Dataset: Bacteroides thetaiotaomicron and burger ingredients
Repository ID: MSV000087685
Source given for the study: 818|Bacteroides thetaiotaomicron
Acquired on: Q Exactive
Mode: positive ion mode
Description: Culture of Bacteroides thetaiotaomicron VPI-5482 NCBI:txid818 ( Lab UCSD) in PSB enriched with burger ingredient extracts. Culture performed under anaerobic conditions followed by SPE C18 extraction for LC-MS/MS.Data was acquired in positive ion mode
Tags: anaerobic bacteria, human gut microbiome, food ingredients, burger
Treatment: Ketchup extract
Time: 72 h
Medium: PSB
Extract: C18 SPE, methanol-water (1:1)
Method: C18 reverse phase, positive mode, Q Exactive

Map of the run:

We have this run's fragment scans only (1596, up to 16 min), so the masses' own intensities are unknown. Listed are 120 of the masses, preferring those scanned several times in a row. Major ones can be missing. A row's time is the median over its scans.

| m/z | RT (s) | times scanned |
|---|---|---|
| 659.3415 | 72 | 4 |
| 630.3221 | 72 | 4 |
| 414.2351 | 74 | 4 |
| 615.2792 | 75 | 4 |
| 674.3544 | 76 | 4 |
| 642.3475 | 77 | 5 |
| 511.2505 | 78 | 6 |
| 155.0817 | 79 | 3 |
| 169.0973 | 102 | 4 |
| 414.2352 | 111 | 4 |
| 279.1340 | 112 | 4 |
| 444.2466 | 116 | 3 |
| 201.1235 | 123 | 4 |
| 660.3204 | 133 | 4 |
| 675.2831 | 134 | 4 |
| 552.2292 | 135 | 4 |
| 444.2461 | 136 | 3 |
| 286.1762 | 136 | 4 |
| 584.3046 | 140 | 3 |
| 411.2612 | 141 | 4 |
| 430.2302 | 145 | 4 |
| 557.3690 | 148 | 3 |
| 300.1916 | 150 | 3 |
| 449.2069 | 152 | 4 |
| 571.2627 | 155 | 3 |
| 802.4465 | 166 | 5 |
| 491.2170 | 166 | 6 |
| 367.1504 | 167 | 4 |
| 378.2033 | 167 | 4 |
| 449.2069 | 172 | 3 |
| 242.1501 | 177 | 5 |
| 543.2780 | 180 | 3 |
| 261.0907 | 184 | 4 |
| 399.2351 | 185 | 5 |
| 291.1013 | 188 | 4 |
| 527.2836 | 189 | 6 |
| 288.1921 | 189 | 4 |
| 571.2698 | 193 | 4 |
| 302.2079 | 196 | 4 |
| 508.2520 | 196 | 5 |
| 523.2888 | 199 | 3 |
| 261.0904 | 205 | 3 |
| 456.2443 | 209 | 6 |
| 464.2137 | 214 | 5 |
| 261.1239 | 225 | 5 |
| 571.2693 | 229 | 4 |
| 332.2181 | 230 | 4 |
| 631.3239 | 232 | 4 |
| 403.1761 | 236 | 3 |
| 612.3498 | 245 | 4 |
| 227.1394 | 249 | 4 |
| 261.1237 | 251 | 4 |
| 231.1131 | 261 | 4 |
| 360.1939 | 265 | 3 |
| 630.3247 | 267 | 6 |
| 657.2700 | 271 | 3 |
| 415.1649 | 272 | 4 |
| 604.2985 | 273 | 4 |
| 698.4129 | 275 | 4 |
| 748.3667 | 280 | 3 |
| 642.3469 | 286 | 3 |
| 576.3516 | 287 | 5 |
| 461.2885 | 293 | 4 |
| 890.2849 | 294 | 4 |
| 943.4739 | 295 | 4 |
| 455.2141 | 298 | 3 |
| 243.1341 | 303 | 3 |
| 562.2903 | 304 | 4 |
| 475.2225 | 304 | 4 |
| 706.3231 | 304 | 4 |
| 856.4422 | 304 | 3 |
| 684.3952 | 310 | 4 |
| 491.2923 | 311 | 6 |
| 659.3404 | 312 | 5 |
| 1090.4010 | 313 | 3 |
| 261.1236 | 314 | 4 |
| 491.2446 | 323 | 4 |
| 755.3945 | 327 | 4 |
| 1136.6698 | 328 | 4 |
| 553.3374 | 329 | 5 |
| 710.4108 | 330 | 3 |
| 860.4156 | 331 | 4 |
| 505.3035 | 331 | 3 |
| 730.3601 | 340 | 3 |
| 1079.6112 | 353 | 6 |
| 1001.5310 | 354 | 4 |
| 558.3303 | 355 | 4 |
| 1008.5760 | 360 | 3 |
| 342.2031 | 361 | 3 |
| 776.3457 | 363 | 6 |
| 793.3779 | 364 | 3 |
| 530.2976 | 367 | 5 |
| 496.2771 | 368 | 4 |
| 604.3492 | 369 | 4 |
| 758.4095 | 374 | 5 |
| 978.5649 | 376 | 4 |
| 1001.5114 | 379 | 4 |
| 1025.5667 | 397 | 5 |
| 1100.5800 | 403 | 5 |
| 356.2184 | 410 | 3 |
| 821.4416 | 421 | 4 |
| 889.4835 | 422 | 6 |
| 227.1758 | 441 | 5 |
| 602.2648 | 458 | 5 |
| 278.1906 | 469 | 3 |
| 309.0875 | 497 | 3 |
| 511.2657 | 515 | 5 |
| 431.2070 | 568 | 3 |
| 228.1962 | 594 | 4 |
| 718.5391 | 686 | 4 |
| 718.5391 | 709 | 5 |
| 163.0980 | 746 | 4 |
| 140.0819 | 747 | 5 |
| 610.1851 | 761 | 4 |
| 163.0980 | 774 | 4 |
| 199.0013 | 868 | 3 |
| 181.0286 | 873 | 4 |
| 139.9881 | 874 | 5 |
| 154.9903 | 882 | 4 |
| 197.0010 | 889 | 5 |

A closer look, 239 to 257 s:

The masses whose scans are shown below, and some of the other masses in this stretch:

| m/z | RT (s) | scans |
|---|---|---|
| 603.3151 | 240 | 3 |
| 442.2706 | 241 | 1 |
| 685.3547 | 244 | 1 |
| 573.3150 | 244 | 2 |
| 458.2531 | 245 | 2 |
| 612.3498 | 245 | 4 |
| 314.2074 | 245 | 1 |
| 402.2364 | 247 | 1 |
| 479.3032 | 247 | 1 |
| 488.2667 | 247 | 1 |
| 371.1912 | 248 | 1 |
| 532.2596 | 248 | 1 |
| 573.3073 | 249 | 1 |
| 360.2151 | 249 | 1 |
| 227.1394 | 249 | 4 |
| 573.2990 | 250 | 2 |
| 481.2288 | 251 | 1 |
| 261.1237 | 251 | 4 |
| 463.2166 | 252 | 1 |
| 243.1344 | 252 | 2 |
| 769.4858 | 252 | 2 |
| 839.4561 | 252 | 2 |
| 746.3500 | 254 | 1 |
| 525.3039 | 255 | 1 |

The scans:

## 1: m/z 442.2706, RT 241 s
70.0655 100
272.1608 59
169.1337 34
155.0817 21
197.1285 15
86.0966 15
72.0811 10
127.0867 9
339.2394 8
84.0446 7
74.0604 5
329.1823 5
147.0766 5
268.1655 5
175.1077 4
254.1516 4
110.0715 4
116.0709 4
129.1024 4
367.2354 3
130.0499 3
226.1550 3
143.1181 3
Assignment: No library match. Tentative formulas, best first: C25H36N3O4+, score 0.70. If right, neutral C25H35N3O4, [M+H]+. Small ions: 169.1337 C9H17N2O+, 155.0817 C7H11N2O2+, 86.0966 C5H12N+, 72.0811 C4H10N+, 70.0655 C4H8N+.

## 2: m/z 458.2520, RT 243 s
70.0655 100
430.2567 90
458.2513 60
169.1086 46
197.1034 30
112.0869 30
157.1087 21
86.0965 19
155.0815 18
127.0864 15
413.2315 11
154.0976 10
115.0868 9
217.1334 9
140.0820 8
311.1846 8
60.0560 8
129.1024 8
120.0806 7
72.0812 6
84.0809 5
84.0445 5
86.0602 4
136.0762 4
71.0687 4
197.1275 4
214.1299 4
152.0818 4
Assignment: Peaks explained: 430.2567 C21H32N7O3+, 197.1034 C8H13N4O2+, 169.1086 C7H13N4O+, 70.0655 C4H8N+. Tentative composition C22H32N7O4+. Class: Carboxylic acids and derivatives.
Ranked candidates for C22H31N7O4 [M+H]+: N=C(N)NCCCC1NC(=O)CNC(=O)C2CCCN2C(=O)C(Cc2ccccc2)NC1=O (in silico) (8%); N=C(N)NCCCC1NC(=O)C(Cc2ccccc2)NC(=O)C2CCCN2C(=O)CNC1=O (in silico) (4%); not listed (88%)

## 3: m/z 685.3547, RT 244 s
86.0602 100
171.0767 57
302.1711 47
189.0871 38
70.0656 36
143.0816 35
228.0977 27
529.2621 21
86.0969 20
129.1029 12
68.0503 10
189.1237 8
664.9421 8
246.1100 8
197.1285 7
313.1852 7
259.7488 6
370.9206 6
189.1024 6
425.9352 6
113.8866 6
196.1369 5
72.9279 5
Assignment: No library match. No formula scored well. Small ions: 171.0767 C7H11N2O3+, 143.0816 C6H11N2O2+, 86.0969 C5H12N+, 86.0602 C4H8NO+, 70.0656 C4H8N+.

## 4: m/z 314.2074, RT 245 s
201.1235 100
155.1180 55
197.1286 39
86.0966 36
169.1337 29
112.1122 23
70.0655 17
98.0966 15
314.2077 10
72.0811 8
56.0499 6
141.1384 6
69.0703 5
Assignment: Fragments: 201.1235 C9H17N2O3+, 155.1180 C8H15N2O+. Likely formula C15H27N3O4 ([M+H]+, ion C15H28N3O4+). Class: Carboxylic acids and derivatives.

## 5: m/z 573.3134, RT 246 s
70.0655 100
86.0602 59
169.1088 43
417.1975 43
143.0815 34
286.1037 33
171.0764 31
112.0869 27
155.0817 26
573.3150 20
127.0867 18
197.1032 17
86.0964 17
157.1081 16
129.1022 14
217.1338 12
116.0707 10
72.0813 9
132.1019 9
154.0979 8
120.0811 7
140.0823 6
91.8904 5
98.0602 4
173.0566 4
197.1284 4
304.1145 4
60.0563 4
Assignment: Peaks explained: 169.1088 C7H13N4O+, 86.0602 C4H8NO+, 70.0655 C4H8N+. [M+H]+ of C27H40N8O6; a weak lead is NC(N)=NCCCC(N)C(=O)NCC(=O)N1CCCC1C(=O)NC(Cc1ccccc1)C(=O)N1CCCC1C(=O)O or something close to it.
Ranked candidates for C27H40N8O6 [M+H]+: NC(N)=NCCCC(N)C(=O)NCC(=O)N1CCCC1C(=O)NC(Cc1ccccc1)C(=O)N1CCCC1C(=O)O (42%); not listed (58%)

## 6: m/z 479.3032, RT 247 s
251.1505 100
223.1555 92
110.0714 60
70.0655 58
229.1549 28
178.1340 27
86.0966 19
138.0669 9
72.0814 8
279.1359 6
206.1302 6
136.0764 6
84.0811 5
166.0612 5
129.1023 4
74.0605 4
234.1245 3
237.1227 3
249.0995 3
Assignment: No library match. No formula scored well. Small ions: 136.0764 C8H10NO+, 110.0714 C5H8N3+, 86.0966 C5H12N+, 72.0814 C4H10N+, 70.0655 C4H8N+.

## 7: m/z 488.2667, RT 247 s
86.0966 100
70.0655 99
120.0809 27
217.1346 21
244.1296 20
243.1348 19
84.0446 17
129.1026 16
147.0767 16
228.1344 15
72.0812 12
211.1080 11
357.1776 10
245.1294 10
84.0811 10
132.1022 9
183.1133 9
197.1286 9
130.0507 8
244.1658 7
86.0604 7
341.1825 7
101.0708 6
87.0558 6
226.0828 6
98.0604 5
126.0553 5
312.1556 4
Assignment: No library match. No formula scored well. Small ions: 129.1026 C6H13N2O+, 120.0809 C8H10N+, 86.0966 C5H12N+, 84.0446 C4H6NO+, 70.0655 C4H8N+.

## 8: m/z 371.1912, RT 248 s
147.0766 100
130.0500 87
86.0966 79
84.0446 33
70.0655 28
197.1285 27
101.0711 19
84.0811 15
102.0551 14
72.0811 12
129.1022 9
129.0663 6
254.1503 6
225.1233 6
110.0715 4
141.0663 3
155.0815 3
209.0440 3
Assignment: Likely formula C16H26N4O6 ([M+H]+, ion C16H27N4O6+). Class: Carboxylic acids and derivatives.
Ranked candidates for C16H26N4O6 [M+H]+: CC(C)CC(NC(=O)C1CCC(=O)N1)C(=O)NC(CCC(N)=O)C(=O)O (in silico) (7%); CCC(C)C(NC(=O)C1CCC(=O)N1)C(=O)NC(CCC(N)=O)C(=O)O (in silico) (5%); not listed (88%)

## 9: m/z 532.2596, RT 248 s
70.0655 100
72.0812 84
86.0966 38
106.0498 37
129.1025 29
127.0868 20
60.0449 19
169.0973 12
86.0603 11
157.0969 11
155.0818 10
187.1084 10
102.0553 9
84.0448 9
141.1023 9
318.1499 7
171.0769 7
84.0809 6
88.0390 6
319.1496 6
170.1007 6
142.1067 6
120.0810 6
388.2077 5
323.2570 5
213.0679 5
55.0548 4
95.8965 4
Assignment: Tentative composition C22H38N5O10+. A better scan would help confirm this.

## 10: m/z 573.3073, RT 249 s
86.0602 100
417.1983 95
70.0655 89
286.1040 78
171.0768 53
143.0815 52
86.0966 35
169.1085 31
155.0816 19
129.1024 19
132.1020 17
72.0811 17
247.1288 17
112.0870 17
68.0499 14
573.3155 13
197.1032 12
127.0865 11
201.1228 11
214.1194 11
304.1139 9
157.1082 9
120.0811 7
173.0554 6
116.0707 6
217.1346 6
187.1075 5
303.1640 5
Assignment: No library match. Tentative formulas, best first: C25H45N6O7S+, score 0.09. Small ions: 171.0768 C7H11N2O3+, 143.0815 C6H11N2O2+, 86.0966 C5H12N+, 86.0602 C4H8NO+, 70.0655 C4H8N+.

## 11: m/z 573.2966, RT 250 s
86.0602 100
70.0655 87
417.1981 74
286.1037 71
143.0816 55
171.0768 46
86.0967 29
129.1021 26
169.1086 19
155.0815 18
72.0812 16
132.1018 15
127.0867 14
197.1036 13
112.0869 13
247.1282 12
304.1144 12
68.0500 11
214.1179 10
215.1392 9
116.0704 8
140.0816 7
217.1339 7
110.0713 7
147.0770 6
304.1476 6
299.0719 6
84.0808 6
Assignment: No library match. No formula scored well. Small ions: 171.0768 C7H11N2O3+, 143.0816 C6H11N2O2+, 86.0967 C5H12N+, 86.0602 C4H8NO+, 70.0655 C4H8N+.

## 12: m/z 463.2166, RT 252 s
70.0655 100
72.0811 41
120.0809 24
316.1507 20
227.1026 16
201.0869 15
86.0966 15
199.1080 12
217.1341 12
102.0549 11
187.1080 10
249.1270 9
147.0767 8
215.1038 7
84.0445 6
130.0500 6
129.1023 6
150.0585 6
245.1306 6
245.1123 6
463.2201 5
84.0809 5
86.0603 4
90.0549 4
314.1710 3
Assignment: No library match. No formula scored well. Small ions: 120.0809 C8H10N+, 102.0549 C4H8NO2+, 86.0966 C5H12N+, 72.0811 C4H10N+, 70.0655 C4H8N+.

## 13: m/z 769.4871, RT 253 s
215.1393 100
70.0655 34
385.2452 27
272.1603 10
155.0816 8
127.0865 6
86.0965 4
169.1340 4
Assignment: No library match. No formula scored well. Small ions: 155.0816 C7H11N2O2+, 127.0865 C6H11N2O+, 70.0655 C4H8N+.

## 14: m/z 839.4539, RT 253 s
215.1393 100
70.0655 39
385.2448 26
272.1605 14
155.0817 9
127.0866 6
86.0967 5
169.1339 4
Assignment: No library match. No formula scored well. Small ions: 155.0817 C7H11N2O2+, 127.0866 C6H11N2O+, 70.0655 C4H8N+.

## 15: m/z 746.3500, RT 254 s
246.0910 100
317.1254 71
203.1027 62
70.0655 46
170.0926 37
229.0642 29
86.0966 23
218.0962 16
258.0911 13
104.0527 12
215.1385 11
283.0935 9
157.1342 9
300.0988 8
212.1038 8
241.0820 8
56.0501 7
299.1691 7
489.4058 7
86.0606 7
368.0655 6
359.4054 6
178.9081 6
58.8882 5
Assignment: Assigned product ions: 203.1027 C8H15N2O4+, 170.0926 C7H12N3O2+, 86.0966 C5H12N+, 70.0655 C4H8N+. Likely formula C30H51N9O11S ([M+H]+, ion C30H52N9O11S+).
Ranked candidates for C30H51N9O11S [M+H]+: CSCCC(NC(=O)C(N)CC(N)=O)C(=O)NC(C)C(=O)NC(CC(C)C)C(=O)NC(CC(N)=O)C(=O)N1CCCC1C(=O)NC(CO)C(=O)O (in silico) (13%); not listed (87%)

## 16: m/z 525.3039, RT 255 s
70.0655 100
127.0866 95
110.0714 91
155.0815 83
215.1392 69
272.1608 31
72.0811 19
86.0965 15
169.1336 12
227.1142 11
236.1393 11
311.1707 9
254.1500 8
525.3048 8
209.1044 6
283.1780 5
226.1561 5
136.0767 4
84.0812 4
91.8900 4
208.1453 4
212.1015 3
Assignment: Assigned ions: 127.0866 C6H11N2O+, 110.0714 C5H8N3+, 70.0655 C4H8N+. Tentative composition C24H41N6O7+.

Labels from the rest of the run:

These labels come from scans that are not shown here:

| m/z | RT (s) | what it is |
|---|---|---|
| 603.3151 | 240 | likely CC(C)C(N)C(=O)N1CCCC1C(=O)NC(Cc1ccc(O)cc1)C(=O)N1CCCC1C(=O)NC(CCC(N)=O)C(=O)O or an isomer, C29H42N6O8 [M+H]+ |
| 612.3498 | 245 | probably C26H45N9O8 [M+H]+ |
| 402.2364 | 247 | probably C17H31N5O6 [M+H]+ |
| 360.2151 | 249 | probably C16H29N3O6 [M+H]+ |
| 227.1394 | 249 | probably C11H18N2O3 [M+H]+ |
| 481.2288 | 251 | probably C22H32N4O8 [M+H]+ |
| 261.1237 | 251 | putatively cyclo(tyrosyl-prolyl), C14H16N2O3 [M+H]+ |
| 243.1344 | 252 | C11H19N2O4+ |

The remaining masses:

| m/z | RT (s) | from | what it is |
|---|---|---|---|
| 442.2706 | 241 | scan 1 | not assigned |
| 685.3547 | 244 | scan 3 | not assigned |
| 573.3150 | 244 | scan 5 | tentatively NC(N)=NCCCC(N)C(=O)NCC(=O)N1CCCC1C(=O)NC(Cc1ccccc1)C(=O)N1CCCC1C(=O)O or an isomer, C27H40N8O6 [M+H]+ |
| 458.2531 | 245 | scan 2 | tentatively C22H32N7O4+ |
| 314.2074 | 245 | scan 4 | probably C15H27N3O4 [M+H]+ |
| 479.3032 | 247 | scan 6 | not assigned |
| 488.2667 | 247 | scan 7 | not assigned |
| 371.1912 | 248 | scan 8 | probably C16H26N4O6 [M+H]+ |
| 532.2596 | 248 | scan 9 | tentatively C22H38N5O10+ |
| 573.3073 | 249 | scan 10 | not assigned |
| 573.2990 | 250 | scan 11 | not assigned |
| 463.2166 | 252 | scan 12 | not assigned |
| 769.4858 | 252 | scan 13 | not assigned |
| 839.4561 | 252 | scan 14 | not assigned |
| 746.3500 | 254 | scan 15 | probably C30H51N9O11S [M+H]+ |
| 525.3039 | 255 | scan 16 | tentatively C24H41N6O7+ |